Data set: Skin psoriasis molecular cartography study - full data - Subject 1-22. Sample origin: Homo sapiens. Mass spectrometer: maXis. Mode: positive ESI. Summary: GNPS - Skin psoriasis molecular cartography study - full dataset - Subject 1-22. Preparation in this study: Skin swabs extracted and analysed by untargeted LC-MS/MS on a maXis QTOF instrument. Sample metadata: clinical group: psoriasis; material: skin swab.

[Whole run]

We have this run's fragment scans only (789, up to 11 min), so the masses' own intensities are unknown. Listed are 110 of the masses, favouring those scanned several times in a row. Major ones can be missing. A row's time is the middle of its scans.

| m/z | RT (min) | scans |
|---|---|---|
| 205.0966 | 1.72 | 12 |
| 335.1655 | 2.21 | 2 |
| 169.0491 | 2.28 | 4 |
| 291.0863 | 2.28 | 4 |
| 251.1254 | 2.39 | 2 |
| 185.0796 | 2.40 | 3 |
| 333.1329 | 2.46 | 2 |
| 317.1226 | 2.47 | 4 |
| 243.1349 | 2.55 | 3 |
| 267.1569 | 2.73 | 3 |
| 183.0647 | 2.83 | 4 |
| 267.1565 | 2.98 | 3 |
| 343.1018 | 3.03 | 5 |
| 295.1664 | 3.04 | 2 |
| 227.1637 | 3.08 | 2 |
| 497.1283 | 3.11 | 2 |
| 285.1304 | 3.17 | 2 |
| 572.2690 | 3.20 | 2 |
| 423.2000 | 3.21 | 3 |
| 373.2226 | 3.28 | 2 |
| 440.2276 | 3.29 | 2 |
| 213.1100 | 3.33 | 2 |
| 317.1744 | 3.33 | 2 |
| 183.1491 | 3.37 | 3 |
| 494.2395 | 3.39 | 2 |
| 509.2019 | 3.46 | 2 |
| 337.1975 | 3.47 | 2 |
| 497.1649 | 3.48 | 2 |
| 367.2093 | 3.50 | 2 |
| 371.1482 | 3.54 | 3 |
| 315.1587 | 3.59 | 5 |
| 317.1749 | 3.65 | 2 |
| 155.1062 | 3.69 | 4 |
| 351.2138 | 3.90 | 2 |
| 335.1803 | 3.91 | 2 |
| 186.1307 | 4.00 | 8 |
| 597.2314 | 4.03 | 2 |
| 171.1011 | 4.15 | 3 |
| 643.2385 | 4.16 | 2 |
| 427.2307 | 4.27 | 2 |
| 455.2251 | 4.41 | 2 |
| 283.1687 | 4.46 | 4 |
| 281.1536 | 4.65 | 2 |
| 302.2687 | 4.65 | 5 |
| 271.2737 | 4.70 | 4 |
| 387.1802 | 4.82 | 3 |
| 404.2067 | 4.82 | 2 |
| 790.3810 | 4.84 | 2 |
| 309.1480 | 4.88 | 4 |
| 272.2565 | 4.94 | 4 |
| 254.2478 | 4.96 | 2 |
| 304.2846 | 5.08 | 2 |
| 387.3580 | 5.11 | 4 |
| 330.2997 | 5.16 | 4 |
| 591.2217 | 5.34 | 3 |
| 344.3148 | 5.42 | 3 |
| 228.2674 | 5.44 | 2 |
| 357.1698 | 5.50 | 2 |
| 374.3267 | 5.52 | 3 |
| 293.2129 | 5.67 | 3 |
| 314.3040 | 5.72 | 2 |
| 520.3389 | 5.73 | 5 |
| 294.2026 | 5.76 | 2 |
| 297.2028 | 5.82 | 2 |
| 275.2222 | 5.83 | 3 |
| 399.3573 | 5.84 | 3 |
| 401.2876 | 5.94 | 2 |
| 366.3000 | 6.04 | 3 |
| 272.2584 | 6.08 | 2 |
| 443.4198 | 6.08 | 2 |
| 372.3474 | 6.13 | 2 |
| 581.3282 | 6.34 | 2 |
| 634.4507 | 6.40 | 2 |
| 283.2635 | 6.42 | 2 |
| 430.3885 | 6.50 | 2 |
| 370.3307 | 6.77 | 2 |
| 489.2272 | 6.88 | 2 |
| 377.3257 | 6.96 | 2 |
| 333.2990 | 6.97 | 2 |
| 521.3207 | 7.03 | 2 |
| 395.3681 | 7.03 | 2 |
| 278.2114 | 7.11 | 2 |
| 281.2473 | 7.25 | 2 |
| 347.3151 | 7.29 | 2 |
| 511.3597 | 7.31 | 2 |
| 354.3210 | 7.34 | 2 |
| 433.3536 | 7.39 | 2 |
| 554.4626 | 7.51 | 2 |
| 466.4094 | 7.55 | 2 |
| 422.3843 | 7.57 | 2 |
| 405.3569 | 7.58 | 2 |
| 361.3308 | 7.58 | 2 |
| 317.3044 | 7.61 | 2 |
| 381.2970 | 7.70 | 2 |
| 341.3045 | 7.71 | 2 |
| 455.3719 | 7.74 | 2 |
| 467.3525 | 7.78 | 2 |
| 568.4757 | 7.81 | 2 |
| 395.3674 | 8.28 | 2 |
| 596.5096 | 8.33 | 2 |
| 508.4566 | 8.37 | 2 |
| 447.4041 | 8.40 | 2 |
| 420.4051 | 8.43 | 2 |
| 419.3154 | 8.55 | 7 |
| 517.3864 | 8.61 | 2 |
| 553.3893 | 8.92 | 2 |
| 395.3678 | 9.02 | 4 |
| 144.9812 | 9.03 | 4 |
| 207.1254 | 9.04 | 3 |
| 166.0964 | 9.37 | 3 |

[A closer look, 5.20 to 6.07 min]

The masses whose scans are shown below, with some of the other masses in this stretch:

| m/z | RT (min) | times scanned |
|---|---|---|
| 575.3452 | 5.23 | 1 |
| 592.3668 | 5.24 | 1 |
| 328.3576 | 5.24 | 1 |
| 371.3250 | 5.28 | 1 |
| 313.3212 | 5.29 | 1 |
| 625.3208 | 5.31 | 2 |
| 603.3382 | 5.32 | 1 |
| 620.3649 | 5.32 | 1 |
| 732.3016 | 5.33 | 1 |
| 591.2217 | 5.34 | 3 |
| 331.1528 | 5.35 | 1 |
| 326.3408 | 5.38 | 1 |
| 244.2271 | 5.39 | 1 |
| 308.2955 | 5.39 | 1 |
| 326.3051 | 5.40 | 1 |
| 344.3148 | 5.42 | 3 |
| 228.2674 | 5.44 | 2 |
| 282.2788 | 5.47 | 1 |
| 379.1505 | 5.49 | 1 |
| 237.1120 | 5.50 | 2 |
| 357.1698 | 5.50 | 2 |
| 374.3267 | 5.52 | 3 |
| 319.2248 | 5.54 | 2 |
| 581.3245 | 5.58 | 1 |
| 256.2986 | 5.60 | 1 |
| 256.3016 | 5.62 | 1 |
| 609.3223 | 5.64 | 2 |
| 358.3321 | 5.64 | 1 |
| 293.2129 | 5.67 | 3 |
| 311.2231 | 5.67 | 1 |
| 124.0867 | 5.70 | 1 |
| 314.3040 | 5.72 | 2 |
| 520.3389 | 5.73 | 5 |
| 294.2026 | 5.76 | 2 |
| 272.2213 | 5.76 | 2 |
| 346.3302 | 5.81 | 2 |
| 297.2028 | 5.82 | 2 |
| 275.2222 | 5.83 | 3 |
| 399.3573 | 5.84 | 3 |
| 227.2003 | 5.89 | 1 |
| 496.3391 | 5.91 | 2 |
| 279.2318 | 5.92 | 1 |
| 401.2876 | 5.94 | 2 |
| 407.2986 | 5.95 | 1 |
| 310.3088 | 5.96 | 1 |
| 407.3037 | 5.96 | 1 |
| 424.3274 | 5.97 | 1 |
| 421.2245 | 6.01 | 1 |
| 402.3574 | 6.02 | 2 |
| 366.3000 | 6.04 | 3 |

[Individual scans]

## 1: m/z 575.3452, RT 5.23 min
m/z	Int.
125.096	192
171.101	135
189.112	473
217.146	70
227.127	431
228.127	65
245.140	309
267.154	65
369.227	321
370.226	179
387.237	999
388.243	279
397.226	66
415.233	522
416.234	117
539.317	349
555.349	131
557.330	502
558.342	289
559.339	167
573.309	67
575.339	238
C29H51O11+; most likely C29H50O11 as [M+H]+. No structure assigned. (p = 0.93). Class: Glycerolipids.
Peak formulas, by exact mass:
  125.096 C8H13O+
  171.101 C9H15O3+
  189.112 C9H17O4+
  227.127 C12H19O4+
  245.140 C12H21O5+
  369.227 C20H33O6+
  387.237 C20H35O7+
  415.233 C21H35O8+
  539.317 C29H47O9+ loss of 2 H2O
  557.330 C29H49O10+ loss of H2O
  558.342 C29H50O10+•
  575.339 C29H51O11+ (precursor)

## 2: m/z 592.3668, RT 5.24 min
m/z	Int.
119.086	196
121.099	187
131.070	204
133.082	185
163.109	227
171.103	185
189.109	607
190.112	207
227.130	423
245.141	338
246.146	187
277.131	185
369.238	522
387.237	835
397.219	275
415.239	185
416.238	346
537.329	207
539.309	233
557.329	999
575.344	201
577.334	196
Ion formula C29H54NO11+; adduct and structure open. This scan alone may not settle the call. (p = 0.94).
Peak formulas, by exact mass:
  119.086 C9H11+
  131.070 C6H11O3+
  171.103 C12H13N+•
  227.130 C15H17NO+•
  245.141 C15H19NO2+•
  277.131 C15H19NO4+•
  387.237 C20H35O7+
  416.238 C21H36O8+•
  557.329 C29H49O10+ loss of H2O + NH3
  575.344 C29H51O11+ loss of NH3

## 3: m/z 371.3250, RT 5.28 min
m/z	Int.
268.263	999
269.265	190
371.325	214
Ion formula C21H43N2O3+; adduct and structure open. (p = 0.99).
Peak formulas, by exact mass:
  268.263 C17H34NO+
  371.325 C21H43N2O3+ (precursor)

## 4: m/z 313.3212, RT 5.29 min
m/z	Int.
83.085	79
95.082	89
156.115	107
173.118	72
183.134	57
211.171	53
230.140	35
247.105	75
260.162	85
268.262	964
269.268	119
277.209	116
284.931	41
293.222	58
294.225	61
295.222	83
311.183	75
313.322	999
C19H41N2O+; most likely C19H40N2O as [M+H]+. No structure assigned. (p = 0.70).
Structure candidates for C19H40N2O [M+H]+, most likely first:
  N-[3-(dimethylamino)propyl]tetradecanamide, CCCCCCCCCCCCCC(=O)NCCCN(C)C, p=0.13
  N-[2-(dimethylamino)ethyl]pentadecanamide, CCCCCCCCCCCCCCC(=O)NCCN(C)C, p=0.09
  none of these, p=0.78
Peak formulas, by exact mass:
  83.085 C6H11+
  268.262 C17H34NO+ loss of C2H7N
  313.322 C19H41N2O+ (precursor)

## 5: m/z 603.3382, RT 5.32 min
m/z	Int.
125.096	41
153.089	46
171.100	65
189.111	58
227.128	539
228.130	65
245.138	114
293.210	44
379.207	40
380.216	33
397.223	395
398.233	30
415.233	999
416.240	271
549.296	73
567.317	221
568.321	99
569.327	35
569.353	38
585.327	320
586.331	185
Ion formula probably C30H51O12+.
Peak formulas, by exact mass:
  125.096 C8H13O+
  189.111 C9H17O4+
  227.128 C12H19O4+
  245.138 C12H21O5+
  293.210 C18H29O3+
  397.223 C21H33O7+
  415.233 C21H35O8+
  416.240 C21H36O8+•
  567.317 C30H47O10+ loss of 2 H2O
  585.327 C30H49O11+ loss of H2O
  586.331 C30H50O11+•

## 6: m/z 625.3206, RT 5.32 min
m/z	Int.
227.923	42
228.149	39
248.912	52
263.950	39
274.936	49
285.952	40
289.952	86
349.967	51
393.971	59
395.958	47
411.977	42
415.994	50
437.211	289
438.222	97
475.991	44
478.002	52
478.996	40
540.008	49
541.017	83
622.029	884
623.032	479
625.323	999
Ion formula probably C30H50NaO12+. This scan alone may not settle the call. Much of the strong signal is not assigned to this ion.

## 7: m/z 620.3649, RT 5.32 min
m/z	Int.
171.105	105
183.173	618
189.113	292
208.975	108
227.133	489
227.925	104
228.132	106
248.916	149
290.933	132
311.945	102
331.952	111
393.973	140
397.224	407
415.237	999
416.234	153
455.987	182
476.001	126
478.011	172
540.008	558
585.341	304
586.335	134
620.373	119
Ion formula probably C30H54NO12+. This scan alone may not settle the call. Much of the strong signal is not assigned to this ion.

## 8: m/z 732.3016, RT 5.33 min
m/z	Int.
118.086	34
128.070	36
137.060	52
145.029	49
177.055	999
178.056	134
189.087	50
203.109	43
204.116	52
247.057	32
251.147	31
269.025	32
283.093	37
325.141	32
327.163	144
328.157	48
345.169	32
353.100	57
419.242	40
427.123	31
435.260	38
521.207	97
Ion formula probably C40H46NO12+. (p = 0.58).
Structure candidates for C40H42O12 [M+NH4]+, most likely first:
  COc1cc(C=CC(=O)OCC(Cc2ccc(O)c(OC)c2)C(COC(=O)C=Cc2ccc(O)c(OC)c2)Cc2ccc(O)c(OC)c2)ccc1O, p=0.38
  COc1cc(C=CC(=O)Oc2ccc(CC(CO)C(CO)Cc3ccc(OC(=O)C=Cc4ccc(O)c(OC)c4)c(OC)c3)cc2OC)ccc1O, p=0.04
  none of these, p=0.58
Peak formulas, by exact mass:
  137.060 C8H9O2+
  145.029 C9H5O2+
  177.055 C10H9O3+
  327.163 C13H27O9+
  328.157 C12H26NO9+
  353.100 C20H17O6+
  419.242 C24H35O6+
  521.207 C37H29O3+

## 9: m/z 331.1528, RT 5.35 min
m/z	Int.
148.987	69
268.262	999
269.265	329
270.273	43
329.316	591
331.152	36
Ion formula probably C14H28NaO5S+. This ion alone may not settle the call. Much of the strong signal is not assigned to this ion.

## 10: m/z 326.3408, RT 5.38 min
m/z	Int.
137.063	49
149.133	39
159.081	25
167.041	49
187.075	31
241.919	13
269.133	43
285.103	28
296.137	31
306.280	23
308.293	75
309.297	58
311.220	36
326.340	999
Ion formula probably C21H44NO+. This scan alone may not settle the call.

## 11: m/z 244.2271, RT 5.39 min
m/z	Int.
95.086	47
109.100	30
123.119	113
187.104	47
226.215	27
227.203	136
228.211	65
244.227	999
Ion formula probably C14H30NO2+. This scan alone may not settle the call.

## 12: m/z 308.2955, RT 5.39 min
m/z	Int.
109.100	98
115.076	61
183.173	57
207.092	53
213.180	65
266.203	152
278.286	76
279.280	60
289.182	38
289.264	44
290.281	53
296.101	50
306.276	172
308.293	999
Ion formula probably C20H38NO+. May be an in-source fragment.

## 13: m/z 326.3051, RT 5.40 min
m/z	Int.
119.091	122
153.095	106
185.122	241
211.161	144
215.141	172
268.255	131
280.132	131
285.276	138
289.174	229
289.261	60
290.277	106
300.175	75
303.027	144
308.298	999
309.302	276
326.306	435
Ion formula C20H40NO2+; adduct and structure open.

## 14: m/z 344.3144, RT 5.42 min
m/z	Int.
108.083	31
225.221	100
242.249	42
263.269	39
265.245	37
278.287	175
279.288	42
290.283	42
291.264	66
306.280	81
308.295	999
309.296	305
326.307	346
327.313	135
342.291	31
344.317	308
C20H42NO3+; most likely C20H41NO3 as [M+H]+. No structure assigned. (p = 0.96).
Peak formulas, by exact mass:
  225.221 C15H29O+
  242.249 C15H32NO+
  290.283 C20H36N+ loss of 3 H2O
  308.295 C20H38NO+ loss of 2 H2O
  326.307 C20H40NO2+ loss of H2O
  344.317 C20H42NO3+ (precursor)

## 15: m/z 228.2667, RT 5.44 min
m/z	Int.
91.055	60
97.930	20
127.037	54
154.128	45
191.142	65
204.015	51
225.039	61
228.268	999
Ion formula probably C15H34N+. This scan alone may not settle the call.

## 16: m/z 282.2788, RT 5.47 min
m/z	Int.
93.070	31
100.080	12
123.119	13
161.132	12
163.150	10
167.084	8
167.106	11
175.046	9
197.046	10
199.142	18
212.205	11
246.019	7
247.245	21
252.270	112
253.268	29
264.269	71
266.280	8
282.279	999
C18H36NO+; most likely C18H35NO as [M+H]+. No structure assigned. (p = 0.87).
Peak formulas, by exact mass:
  93.070 C7H9+
  252.270 C17H34N+ loss of CH2O
  264.269 C18H34N+ loss of H2O
  282.279 C18H36NO+ (precursor)

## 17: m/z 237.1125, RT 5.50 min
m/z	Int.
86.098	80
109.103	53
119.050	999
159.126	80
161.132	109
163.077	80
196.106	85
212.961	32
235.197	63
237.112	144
Ion formula probably C13H17O4+. (p = 0.70).
Structure candidates for C13H16O4 [M+H]+, most likely first:
  [(2R,3R)-3-hydroxyoxolan-2-yl]methyl 4-methylbenzoate, Cc1ccc(C(=O)OCC2OCCC2O)cc1, p=0.14
  (1-ethoxy-1-oxopropan-2-yl) 4-methylbenzoate, CCOC(=O)C(C)OC(=O)c1ccc(C)cc1, p=0.05
  none of these, p=0.81
Peak formulas, by exact mass:
  119.050 C8H7O+
  237.112 C13H17O4+ (precursor)

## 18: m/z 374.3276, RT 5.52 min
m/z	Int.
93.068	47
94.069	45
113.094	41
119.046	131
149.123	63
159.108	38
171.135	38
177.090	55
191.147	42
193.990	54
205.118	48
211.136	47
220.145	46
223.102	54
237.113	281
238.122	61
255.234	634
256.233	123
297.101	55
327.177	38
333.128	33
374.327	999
Ion formula probably C21H44NO4+. This scan alone may not settle the call. (p = 0.73).
Peak formulas, by exact mass:
  255.234 C16H31O2+
  374.327 C21H44NO4+ (precursor)

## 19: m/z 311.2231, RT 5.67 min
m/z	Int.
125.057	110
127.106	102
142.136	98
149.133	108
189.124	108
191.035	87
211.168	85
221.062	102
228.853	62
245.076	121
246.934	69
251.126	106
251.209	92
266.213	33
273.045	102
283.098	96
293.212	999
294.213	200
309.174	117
C18H31O4+; most likely C18H30O4 as [M+H]+. No structure assigned. This scan alone may not settle the call. (p = 0.75).
Peak formulas, by exact mass:
  149.133 C11H17+
  211.168 C13H23O2+
  293.212 C18H29O3+ loss of H2O

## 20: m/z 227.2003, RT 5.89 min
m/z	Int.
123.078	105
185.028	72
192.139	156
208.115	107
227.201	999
Ion formula probably C14H27O2+.

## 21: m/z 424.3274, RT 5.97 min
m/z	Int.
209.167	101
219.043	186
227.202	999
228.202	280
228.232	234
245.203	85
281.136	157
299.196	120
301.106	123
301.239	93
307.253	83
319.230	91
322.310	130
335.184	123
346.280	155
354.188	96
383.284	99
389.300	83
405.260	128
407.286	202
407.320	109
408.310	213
Losses from the precursor: C6H6 to 346.280.

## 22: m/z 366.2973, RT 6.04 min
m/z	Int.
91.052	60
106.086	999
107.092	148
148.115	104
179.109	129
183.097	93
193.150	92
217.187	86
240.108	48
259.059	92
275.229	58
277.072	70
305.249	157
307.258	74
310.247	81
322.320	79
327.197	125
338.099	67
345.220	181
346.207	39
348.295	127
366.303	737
Probably FA 18:3 amide of diethanolamine, C22H39NO3, as [M+H]+. This scan alone may not settle the call. (p = 0.71).
Peak formulas, by exact mass:
  106.086 C4H12NO2+
  305.249 C20H33O2+ loss of C2H7NO
  366.303 C22H40NO3+ (precursor)

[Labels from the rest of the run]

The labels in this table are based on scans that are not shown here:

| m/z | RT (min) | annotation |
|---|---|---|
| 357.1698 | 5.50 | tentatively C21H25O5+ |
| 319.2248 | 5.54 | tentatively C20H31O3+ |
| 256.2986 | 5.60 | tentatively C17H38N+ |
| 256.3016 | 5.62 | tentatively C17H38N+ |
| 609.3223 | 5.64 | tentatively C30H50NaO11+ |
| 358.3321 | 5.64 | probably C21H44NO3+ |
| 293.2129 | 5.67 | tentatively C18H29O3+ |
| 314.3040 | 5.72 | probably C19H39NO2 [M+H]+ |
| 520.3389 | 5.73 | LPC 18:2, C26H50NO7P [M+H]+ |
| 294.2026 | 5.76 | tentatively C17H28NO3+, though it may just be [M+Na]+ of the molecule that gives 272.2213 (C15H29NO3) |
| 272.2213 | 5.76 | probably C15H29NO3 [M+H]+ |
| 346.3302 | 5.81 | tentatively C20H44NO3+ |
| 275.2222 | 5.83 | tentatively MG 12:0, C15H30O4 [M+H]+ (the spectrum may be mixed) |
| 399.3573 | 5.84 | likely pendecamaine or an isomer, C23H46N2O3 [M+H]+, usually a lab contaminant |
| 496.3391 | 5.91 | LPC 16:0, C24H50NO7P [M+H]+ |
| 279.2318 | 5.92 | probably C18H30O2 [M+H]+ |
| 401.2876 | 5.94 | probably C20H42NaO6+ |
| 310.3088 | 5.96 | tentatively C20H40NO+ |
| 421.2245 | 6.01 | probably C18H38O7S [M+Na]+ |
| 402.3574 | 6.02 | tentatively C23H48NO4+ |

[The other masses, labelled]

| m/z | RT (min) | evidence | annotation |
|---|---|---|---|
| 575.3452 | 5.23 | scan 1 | probably C29H50O11 [M+H]+ |
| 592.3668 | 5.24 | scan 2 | probably C29H54NO11+ |
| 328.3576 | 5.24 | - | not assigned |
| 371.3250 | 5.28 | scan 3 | C21H43N2O3+ |
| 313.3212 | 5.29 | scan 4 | probably C19H40N2O [M+H]+ |
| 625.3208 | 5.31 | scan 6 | tentatively C30H50NaO12+ (the spectrum may be mixed) |
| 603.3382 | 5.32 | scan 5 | tentatively C30H51O12+ |
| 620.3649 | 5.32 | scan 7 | tentatively C30H54NO12+ (the spectrum may be mixed) |
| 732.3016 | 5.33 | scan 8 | tentatively C40H46NO12+ |
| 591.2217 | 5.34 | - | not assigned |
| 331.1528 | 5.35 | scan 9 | tentatively C14H28NaO5S+ (the spectrum may be mixed) |
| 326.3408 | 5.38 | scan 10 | tentatively C21H44NO+ |
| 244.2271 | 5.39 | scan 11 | tentatively C14H30NO2+ |
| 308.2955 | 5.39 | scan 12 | tentatively C20H38NO+ |
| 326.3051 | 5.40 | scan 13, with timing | probably [M+H-H2O]+ of the molecule that gives 344.3148 (C20H41NO3) |
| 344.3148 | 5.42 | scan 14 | probably C20H41NO3 [M+H]+ |
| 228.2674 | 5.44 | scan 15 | tentatively C15H34N+ |
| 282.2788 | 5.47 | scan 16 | probably C18H35NO [M+H]+ |
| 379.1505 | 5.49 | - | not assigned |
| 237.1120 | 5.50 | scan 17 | tentatively C13H17O4+ |
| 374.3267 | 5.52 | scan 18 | tentatively C21H44NO4+ |
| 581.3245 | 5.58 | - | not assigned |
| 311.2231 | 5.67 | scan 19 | probably C18H30O4 [M+H]+ |
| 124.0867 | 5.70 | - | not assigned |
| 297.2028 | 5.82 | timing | probably [M+Na]+ of the molecule that gives 275.2222 (tentatively MG 12:0) |
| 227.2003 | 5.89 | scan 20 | tentatively C14H27O2+ |
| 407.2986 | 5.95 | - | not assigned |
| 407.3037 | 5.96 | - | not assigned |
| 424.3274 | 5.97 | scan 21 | not assigned |
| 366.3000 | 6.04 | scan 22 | likely FA 18:3 amide of diethanolamine, C22H39NO3 [M+H]+, usually a lab contaminant |

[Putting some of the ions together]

- At 5.42 min, 2 masses probably come from one molecule, C20H41NO3: 344.3148 [M+H]+ and 326.3051 [M+H-H2O]+.
- At 5.83 min, 2 masses probably come from one molecule, tentatively MG 12:0 (C15H30O4): 275.2222 [M+H]+ and 297.2028 [M+Na]+.